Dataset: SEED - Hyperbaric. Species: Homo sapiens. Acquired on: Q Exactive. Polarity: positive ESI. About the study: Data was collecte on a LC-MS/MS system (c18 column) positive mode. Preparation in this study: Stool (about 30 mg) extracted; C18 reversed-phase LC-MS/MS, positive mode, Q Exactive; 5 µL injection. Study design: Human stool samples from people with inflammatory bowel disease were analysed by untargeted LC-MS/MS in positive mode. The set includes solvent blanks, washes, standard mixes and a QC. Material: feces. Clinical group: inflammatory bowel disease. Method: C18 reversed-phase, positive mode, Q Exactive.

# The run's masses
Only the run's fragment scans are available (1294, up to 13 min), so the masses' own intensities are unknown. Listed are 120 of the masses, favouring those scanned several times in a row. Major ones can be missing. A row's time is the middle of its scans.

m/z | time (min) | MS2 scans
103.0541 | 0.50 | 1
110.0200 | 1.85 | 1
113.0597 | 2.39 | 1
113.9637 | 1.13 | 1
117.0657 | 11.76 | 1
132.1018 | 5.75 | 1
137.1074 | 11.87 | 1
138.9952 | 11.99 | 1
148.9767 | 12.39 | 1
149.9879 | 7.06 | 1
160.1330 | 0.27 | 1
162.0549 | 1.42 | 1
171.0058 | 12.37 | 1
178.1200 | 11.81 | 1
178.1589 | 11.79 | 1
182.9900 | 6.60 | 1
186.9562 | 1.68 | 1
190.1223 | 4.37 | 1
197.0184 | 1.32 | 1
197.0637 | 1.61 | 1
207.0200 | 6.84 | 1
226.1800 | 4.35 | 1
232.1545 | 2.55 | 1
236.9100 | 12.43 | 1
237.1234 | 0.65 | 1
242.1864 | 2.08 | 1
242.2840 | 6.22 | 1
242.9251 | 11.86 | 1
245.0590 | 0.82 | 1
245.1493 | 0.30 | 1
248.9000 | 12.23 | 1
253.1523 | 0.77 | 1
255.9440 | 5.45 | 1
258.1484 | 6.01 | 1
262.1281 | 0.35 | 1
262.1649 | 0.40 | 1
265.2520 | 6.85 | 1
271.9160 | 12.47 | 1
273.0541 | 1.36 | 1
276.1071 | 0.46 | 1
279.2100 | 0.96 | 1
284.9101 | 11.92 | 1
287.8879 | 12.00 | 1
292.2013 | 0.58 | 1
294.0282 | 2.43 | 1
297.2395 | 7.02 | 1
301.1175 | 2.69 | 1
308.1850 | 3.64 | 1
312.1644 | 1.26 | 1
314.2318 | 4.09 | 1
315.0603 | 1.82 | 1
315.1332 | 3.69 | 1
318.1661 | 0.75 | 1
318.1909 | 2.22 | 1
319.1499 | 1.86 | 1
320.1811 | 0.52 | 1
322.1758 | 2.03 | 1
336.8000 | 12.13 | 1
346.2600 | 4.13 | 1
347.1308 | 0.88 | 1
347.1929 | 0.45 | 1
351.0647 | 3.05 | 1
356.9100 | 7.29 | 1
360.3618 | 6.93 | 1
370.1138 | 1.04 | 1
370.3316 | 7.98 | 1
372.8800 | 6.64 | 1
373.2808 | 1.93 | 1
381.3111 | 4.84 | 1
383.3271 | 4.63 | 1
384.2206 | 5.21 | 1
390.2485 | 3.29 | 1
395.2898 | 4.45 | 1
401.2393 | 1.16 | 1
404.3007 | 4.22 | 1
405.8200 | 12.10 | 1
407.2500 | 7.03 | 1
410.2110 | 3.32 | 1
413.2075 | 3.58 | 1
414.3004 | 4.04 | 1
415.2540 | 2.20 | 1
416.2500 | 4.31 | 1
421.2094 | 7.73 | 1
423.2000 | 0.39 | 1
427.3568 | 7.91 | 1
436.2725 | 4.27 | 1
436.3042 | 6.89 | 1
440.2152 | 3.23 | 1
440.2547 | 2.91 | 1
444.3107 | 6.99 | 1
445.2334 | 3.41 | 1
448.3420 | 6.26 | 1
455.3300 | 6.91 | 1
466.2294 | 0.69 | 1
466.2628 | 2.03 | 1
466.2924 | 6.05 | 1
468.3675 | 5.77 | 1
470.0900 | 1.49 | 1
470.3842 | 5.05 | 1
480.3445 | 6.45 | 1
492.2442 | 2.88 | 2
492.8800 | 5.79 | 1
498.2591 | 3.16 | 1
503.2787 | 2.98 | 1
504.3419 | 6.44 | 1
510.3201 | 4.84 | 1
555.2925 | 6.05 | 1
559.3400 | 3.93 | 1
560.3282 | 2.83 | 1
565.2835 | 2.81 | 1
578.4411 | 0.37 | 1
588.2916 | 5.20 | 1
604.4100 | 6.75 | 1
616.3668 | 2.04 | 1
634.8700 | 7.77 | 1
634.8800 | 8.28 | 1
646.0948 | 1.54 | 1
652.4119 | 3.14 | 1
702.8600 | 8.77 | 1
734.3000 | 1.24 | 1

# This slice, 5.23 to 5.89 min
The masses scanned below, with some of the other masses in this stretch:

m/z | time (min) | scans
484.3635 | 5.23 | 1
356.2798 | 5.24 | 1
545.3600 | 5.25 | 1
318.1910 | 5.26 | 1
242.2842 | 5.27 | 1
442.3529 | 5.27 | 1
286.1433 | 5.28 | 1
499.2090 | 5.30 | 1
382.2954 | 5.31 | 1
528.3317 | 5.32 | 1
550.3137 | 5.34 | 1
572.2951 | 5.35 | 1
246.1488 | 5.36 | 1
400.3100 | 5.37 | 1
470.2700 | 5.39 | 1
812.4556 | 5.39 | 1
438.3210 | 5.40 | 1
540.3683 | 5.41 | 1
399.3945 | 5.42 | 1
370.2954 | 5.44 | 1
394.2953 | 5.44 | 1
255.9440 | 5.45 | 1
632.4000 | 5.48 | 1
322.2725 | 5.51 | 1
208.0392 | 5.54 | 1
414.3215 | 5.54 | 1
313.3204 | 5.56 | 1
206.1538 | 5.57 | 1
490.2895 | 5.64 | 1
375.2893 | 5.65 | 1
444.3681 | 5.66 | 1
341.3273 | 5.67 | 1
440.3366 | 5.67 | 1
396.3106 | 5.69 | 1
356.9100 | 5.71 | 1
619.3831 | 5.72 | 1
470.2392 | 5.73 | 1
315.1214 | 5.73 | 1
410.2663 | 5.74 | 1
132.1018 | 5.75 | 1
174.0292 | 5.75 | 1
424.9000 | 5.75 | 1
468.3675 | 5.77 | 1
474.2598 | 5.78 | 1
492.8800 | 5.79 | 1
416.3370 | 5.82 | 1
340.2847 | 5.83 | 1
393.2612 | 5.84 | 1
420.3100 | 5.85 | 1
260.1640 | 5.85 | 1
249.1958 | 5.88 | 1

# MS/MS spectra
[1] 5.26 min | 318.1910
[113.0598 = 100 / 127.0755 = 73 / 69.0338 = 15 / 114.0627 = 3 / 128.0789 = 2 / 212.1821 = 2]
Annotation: The ion is C15H28NO6+.
Peaks:
  m/z 127.0755 C7H11O2+
  m/z 113.0598 C6H9O2+
  m/z 69.0338 C4H5O+

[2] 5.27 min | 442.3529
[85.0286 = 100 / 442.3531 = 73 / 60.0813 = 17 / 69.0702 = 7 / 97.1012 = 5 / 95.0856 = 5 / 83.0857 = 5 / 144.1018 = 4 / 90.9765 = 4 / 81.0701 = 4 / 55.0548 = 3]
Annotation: Lipid: CAR 18:1;O (C25H47NO5, [M+H]+). Only the carbons, unsaturation and extra oxygens of the chain are known.
Peaks:
  m/z 442.3531 C25H48NO5+ precursor
  m/z 144.1018 C7H14NO2+
  m/z 97.1012 C7H13+
  m/z 95.0856 C7H11+
  m/z 85.0286 C4H5O2+
  m/z 83.0857 C6H11+
  m/z 69.0702 C5H9+
  m/z 60.0813 C3H10N+

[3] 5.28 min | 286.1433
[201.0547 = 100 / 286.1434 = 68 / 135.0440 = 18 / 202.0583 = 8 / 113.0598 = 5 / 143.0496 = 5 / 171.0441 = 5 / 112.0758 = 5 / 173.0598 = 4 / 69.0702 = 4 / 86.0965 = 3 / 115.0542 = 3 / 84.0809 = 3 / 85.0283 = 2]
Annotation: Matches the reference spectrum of Piperine. Formula C17H19NO3, ion [M+H]+, structure O=C(C=CC=Cc1ccc2c(c1)OCO2)N1CCCCC1.
Peaks:
  m/z 286.1434 C17H20NO3+ precursor
  m/z 201.0547 C12H9O3+ (piece *C(=O)C=CC=Cc1ccc2c(c1)OCO2)
  m/z 173.0598 C11H9O2+ (piece *C=CC=Cc1ccc2c(c1)OCO2)
  m/z 171.0441 C11H7O2+
  m/z 143.0496 C10H7O+
  m/z 135.0440 C8H7O2+
  m/z 115.0542 C9H7+
  m/z 112.0758 C6H10NO+ (piece *C(=O)N1CCCCC1)
  m/z 86.0965 C5H12N+ (piece *N1CCCCC1)
  m/z 84.0809 C5H10N+ tetrahydropyridinium (piperidine type)
  m/z 69.0702 C5H9+

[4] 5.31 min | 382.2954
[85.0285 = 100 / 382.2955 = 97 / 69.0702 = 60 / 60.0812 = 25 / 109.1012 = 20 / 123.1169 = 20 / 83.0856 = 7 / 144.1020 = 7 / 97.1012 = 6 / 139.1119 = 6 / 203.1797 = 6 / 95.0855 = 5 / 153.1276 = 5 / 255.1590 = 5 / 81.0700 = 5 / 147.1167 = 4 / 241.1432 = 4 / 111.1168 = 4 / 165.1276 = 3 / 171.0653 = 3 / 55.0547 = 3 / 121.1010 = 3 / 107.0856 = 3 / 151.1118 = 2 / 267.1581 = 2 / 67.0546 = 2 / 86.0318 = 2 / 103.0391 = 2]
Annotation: Level 3: CAR 15:2 | C22H39NO4 | [M+H]+.
Peaks:
  m/z 382.2955 C22H40NO4+ precursor
  m/z 255.1590 C14H23O4+
  m/z 203.1797 C15H23+
  m/z 153.1276 C10H17O+
  m/z 144.1020 C7H14NO2+
  m/z 139.1119 C9H15O+
  m/z 123.1169 C9H15+
  m/z 109.1012 C8H13+
  m/z 97.1012 C7H13+
  m/z 95.0855 C7H11+
  m/z 85.0285 C4H5O2+
  m/z 83.0856 C6H11+
  m/z 81.0700 C6H9+
  m/z 69.0702 C5H9+
  m/z 60.0812 C3H10N+

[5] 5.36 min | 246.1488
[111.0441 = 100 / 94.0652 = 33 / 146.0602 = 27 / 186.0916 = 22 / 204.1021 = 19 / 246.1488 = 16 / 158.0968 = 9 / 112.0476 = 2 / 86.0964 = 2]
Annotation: Ion C15H20NO2+, likely [M+H]+ of C15H19NO2; structure open.
Peaks:
  m/z 246.1488 C15H20NO2+ precursor
  m/z 204.1021 C12H14NO2+
  m/z 186.0916 C12H12NO+
  m/z 158.0968 C11H12N+
  m/z 146.0602 C9H8NO+
  m/z 111.0441 C6H7O2+
  m/z 94.0652 C6H8N+

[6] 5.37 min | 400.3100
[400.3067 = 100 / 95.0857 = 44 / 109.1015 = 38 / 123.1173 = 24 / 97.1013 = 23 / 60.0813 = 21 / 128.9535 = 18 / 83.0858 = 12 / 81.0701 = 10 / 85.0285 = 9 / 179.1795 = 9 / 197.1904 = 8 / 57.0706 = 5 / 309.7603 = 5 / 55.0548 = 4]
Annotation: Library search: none. No formula scored well. Small ions: 123.1173 C9H15+, 109.1015 C8H13+, 97.1013 C7H13+, 95.0857 C7H11+, 85.0285 C4H5O2+, 83.0858 C6H11+, 81.0701 C6H9+, 60.0813 C3H10N+, 55.0548 C4H7+. Possible markers: 85.0285 (the acylcarnitine marker).

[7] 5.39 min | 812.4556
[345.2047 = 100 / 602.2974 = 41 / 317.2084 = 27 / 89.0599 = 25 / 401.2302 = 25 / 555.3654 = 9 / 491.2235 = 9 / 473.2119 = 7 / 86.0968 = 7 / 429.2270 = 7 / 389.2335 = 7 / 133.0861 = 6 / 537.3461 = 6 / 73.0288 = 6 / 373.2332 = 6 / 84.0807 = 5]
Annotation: Ion C43H67NNaO12+, likely [M+Na]+ of C43H67NO12; structure open.
Peaks:
  m/z 602.2974 C32H44NO10+
  m/z 555.3654 C32H52NaO6+
  m/z 429.2270 C25H33O6+
  m/z 401.2302 C22H34NaO5+
  m/z 389.2335 C23H33O5+
  m/z 345.2047 C19H30NaO4+
  m/z 317.2084 C18H30NaO3+
  m/z 86.0968 C5H12N+
  m/z 84.0807 C5H10N+
  m/z 73.0288 C3H5O2+
Candidates for C43H67NO12 [M+Na]+, with the chance of each:
  C=CCC1C=C(C)CC(C)CC(OC)C(O)C2CC(C)C(O)(O2)C(=O)C(=O)N2CCCCC2C(=O)OC(C(C)=CC2CCC(O)C(OC)C2)C(C)C(O)CC1=O (0.07)
  13-O-demethyl Tacrolimus, C=CCC1C=C(C)CC(C)CC(OC)C2OC(O)(C(=O)C(=O)N3CCCCC3C(=O)OC(C(C)=CC3CCC(O)C(OC)C3)C(C)C(O)CC1=O)C(C)CC2O (0.06)
  C=CCC1C=C(C)CC(C)C(OC)C2OC(O)(C(=O)C(=O)N3CCCCC3C(=O)OC(C(C)=CC3CCC(O)C(OC)C3)C(C)C(O)CC1=O)C(C)CC2OC (0.06)
  C=CCC1C=C(C)CC(C)CC(OC)C2OC(O)(C(=O)C(=O)N3CCCC3C(=O)OC(C(C)=CC3CCC(O)C(OC)C3)C(C)C(O)CC1=O)C(C)CC2OC (0.06)
  C=CCC1C=C(C)CC(C)CC(O)C2OC(O)(C(=O)C(=O)N3CCCCC3C(=O)OC(C(C)=CC3CCC(O)C(OC)C3)C(C)C(O)CC1=O)C(C)CC2OC (0.05)
  other (0.70)

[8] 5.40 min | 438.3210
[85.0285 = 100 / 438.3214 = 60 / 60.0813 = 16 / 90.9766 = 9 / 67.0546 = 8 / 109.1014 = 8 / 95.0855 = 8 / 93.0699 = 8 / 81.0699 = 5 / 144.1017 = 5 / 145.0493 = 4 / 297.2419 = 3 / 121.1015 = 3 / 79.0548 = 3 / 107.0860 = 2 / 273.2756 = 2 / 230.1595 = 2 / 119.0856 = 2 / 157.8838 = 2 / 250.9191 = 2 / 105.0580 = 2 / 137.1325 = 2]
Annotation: CAR 18:3;O, C25H43NO5, [M+H]+; acylcarnitine by its class-specific fragments.
Peaks:
  m/z 438.3214 C25H44NO5+ precursor
  m/z 145.0493 C6H9O4+
  m/z 144.1017 C7H14NO2+
  m/z 109.1014 C8H13+
  m/z 95.0855 C7H11+
  m/z 93.0699 C7H9+
  m/z 85.0285 C4H5O2+
  m/z 81.0699 C6H9+
  m/z 67.0546 C5H7+
  m/z 60.0813 C3H10N+

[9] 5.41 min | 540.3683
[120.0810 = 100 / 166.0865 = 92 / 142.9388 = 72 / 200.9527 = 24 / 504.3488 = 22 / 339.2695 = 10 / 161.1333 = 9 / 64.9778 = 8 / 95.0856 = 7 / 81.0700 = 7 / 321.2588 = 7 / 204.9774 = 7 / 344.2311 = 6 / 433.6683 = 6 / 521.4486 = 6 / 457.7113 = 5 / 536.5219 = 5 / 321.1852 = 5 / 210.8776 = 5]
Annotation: Ion C33H50NO5+, likely [M+H]+ of C33H49NO5; structure open.
Peaks:
  m/z 504.3488 C33H46NO3+
  m/z 339.2695 C24H35O+
  m/z 321.2588 C24H33+
  m/z 321.1852 C22H25O2+
  m/z 166.0865 C9H12NO2+
  m/z 161.1333 C12H17+
  m/z 120.0810 C8H10N+
  m/z 95.0856 C7H11+
  m/z 81.0700 C6H9+

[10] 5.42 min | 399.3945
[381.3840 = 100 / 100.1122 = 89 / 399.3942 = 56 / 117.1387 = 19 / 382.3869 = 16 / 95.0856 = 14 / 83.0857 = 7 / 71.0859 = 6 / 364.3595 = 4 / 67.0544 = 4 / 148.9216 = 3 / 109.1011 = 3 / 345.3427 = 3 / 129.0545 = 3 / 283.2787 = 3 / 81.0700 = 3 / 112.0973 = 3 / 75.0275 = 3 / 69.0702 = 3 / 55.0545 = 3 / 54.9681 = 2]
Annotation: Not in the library, but it fragments like 3-hydroxyoctadecanoyl amylamine (CCCCCCCCCCCCCCCC(O)CC(=O)NCCCCC) offset by +29.0265 = +CH3N. Ion C24H51N2O2+, neutral C24H50N2O2. The link is tentative.
Peaks:
  m/z 399.3942 C24H51N2O2+ precursor
  m/z 381.3840 C24H49N2O+
  m/z 117.1387 C6H17N2+
  m/z 109.1011 C8H13+
  m/z 100.1122 C6H14N+
  m/z 95.0856 C7H11+
  m/z 83.0857 C6H11+
  m/z 81.0700 C6H9+
  m/z 71.0859 C5H11+
  m/z 69.0702 C5H9+
  m/z 55.0545 C4H7+

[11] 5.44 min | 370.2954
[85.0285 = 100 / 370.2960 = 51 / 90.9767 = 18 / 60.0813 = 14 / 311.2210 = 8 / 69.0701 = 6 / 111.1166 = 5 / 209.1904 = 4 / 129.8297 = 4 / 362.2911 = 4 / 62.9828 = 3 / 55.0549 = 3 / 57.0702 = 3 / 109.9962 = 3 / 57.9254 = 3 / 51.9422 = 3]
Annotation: Level 3: CAR 14:1 | C21H39NO4 | [M+H]+. The chain is known only by its carbons and double bonds.
Peaks:
  m/z 370.2960 C21H40NO4+ precursor
  m/z 311.2210 C18H31O4+
  m/z 209.1904 C14H25O+
  m/z 111.1166 C8H15+
  m/z 85.0285 C4H5O2+
  m/z 69.0701 C5H9+
  m/z 60.0813 C3H10N+

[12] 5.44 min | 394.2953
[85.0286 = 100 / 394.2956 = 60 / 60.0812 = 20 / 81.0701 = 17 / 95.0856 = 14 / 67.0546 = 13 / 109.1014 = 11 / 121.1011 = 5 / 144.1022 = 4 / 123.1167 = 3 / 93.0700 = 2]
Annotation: The ion is C23H40NO4+. Class: Fatty Acyls.
Peaks:
  m/z 394.2956 C23H40NO4+ precursor
  m/z 144.1022 C7H14NO2+
  m/z 121.1011 C9H13+
  m/z 109.1014 C8H13+
  m/z 95.0856 C7H11+
  m/z 85.0286 C4H5O2+
  m/z 81.0701 C6H9+
  m/z 67.0546 C5H7+
  m/z 60.0812 C3H10N+

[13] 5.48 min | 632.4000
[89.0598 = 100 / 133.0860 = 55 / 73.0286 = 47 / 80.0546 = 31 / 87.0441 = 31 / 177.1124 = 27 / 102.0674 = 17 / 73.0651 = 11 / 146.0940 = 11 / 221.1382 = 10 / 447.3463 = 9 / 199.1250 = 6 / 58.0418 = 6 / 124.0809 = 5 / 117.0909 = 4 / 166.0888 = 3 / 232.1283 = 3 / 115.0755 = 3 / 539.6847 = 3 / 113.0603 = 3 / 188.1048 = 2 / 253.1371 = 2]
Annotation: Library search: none. Candidate ion formulas, none certain: C32H58NO11+ 0.64. Under C32H58NO11+: assigned product ions: 447.3463 C28H47O4+, 221.1382 C10H21O5+, 177.1124 C8H17O4+, 133.0860 C6H13O3+, 89.0598 C4H9O2+, 87.0441 C4H7O2+, 73.0651 C4H9O+, 73.0286 C3H5O2+.

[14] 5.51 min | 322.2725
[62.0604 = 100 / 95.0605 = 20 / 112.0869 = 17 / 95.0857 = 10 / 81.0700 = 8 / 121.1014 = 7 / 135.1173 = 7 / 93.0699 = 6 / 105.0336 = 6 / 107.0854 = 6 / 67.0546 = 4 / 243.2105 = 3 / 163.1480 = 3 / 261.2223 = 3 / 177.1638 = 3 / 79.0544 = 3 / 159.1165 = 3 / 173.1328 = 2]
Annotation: Level 3: NAE 18:3 | C20H35NO2 | [M+H]+.
Peaks:
  m/z 135.1173 C10H15+
  m/z 121.1014 C9H13+
  m/z 107.0854 C8H11+
  m/z 105.0336 C7H5O+
  m/z 95.0857 C7H11+
  m/z 93.0699 C7H9+
  m/z 81.0700 C6H9+
  m/z 62.0604 C2H8NO+

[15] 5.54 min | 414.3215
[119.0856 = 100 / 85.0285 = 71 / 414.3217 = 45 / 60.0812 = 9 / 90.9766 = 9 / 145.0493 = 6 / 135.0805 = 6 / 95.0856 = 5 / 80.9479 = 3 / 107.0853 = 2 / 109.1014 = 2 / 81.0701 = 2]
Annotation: CAR 16:1;O, C23H43NO5, [M+H]+; acylcarnitine by its class-specific fragments.
Peaks:
  m/z 414.3217 C23H44NO5+ precursor
  m/z 145.0493 C6H9O4+
  m/z 135.0805 C9H11O+
  m/z 119.0856 C9H11+
  m/z 95.0856 C7H11+
  m/z 85.0285 C4H5O2+
  m/z 60.0812 C3H10N+

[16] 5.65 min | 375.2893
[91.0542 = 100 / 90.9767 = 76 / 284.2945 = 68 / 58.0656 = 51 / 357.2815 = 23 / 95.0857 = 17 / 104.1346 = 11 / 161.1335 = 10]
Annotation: Ion C24H39O3+, likely [M+H]+ of C24H38O3; structure open. Some main peaks are unassigned, so the spectrum may be mixed.

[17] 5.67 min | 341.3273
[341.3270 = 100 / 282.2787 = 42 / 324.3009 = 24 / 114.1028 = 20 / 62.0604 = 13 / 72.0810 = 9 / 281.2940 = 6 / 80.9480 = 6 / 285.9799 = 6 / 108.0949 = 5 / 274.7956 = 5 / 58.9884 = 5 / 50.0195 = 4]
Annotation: Ion C19H41N4O+, likely [M+H]+ of C19H40N4O; structure open. Class: Carboximidic acids and derivatives.
Peaks:
  m/z 341.3270 C19H41N4O+ precursor
  m/z 324.3009 C19H38N3O+
  m/z 282.2787 C18H36NO+
  m/z 114.1028 C5H12N3+
  m/z 72.0810 C4H10N+
  m/z 62.0604 C2H8NO+

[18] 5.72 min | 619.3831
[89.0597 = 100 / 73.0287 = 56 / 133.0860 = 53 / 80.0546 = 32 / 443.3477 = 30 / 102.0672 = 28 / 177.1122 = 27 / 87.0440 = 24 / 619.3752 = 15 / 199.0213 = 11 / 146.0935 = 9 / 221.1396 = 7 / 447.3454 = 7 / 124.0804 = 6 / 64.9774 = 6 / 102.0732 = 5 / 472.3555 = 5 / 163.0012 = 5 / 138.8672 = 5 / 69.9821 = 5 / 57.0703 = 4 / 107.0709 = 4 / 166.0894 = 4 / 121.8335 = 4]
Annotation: Ion formula probably C33H56NaO9+. This ion alone may not settle the call.
Peaks:
  m/z 619.3752 C33H56NaO9+ precursor
  m/z 447.3454 C26H48NaO4+
  m/z 199.0213 C6H8NaO6+
  m/z 163.0012 C6H4NaO4+
  m/z 107.0709 C4H11O3+
  m/z 87.0440 C4H7O2+
  m/z 73.0287 C3H5O2+
  m/z 57.0703 C4H9+

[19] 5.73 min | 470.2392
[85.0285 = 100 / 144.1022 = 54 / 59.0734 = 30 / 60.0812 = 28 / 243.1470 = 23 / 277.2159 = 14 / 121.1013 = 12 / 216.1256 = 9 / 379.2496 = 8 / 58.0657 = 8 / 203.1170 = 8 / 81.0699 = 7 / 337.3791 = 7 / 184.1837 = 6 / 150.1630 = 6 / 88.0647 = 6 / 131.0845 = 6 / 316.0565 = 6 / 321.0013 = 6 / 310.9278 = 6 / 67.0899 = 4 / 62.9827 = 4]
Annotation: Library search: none. Candidate ion formulas, none certain: C23H36NO9+ 0.14. Small ions: 144.1022 C7H14NO2+, 121.1013 C9H13+, 85.0285 C4H5O2+, 81.0699 C6H9+, 60.0812 C3H10N+, 58.0657 C3H8N+. Possible markers: 85.0285 (the acylcarnitine marker).

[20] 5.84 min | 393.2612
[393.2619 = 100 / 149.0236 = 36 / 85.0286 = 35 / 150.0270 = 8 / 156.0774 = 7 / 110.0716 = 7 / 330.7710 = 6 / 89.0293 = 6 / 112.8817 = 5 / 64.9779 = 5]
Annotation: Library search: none. No formula scored well. Small ions: 110.0716 C5H8N3+, 85.0286 C4H5O2+. Possible markers: 110.0716 (histidine immonium).

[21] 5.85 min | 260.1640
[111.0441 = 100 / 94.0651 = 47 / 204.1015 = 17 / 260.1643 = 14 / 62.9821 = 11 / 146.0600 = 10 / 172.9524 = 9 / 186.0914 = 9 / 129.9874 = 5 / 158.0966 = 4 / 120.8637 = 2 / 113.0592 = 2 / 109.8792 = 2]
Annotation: Ion C16H22NO2+, likely [M+H]+ of C16H21NO2; structure open. Class: Benzene and substituted derivatives.
Peaks:
  m/z 260.1643 C16H22NO2+ precursor
  m/z 204.1015 C12H14NO2+
  m/z 186.0914 C12H12NO+
  m/z 146.0600 C9H8NO+
  m/z 111.0441 C6H7O2+
  m/z 94.0651 C6H8N+

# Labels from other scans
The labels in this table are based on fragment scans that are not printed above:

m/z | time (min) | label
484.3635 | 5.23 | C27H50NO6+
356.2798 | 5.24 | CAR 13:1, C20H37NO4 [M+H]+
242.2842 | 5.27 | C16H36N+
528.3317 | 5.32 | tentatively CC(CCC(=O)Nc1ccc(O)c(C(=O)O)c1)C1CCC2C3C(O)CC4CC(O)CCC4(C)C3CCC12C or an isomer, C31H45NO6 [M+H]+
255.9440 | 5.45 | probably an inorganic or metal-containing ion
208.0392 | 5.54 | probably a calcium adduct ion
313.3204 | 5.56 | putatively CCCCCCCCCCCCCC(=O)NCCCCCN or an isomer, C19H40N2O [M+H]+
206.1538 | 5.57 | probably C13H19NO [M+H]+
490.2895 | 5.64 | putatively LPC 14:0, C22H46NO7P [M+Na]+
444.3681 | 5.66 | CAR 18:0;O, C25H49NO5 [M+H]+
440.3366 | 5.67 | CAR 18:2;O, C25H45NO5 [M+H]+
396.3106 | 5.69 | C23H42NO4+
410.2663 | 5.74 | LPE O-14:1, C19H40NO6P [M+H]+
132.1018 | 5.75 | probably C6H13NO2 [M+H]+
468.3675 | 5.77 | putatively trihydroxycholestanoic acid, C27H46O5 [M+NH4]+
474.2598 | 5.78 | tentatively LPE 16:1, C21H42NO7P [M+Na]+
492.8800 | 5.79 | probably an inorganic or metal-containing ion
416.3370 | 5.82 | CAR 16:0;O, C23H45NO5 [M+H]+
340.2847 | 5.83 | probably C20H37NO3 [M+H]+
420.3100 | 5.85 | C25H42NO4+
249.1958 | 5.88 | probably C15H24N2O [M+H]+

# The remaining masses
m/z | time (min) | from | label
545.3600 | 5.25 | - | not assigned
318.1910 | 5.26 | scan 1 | C15H28NO6+
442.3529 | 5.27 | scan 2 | CAR 18:1;O, C25H47NO5 [M+H]+
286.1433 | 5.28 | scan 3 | putatively Piperine, C17H19NO3 [M+H]+
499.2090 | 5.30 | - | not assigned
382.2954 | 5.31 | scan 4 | CAR 15:2, C22H39NO4 [M+H]+
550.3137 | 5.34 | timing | probably [M+Na]+ of the molecule that gives 528.3317 (C31H45NO6)
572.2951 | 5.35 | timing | probably [M+2Na-H]+ of the molecule that gives 528.3317 (C31H45NO6)
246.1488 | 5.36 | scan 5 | probably C15H19NO2 [M+H]+
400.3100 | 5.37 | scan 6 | not assigned
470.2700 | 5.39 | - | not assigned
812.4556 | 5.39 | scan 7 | probably C43H67NO12 [M+Na]+
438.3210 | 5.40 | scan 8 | CAR 18:3;O, C25H43NO5 [M+H]+
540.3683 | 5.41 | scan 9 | probably C33H49NO5 [M+H]+
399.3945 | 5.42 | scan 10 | C24H51N2O2+
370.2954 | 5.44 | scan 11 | CAR 14:1, C21H39NO4 [M+H]+
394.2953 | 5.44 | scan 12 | C23H40NO4+
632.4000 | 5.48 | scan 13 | not assigned
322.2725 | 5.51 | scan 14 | NAE 18:3, C20H35NO2 [M+H]+
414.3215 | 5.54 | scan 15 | CAR 16:1;O, C23H43NO5 [M+H]+
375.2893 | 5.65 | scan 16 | probably C24H38O3 [M+H]+ (the spectrum may be mixed)
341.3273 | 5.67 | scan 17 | probably C19H40N4O [M+H]+
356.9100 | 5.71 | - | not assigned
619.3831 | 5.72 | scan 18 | tentatively C33H56NaO9+
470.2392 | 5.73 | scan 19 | not assigned
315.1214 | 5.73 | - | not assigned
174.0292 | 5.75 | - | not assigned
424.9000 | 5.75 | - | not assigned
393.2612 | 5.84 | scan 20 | not assigned
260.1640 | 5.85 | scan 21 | probably C16H21NO2 [M+H]+

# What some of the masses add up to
- At 5.32 min, 3 masses probably come from one molecule, tentatively CC(CCC(=O)Nc1ccc(O)c(C(=O)O)c1)C1CCC2C3C(O)CC4CC(O)CCC4(C)C3CCC12C or an isomer (C31H45NO6): 528.3317 [M+H]+, 550.3137 [M+Na]+ and 572.2951 [M+2Na-H]+.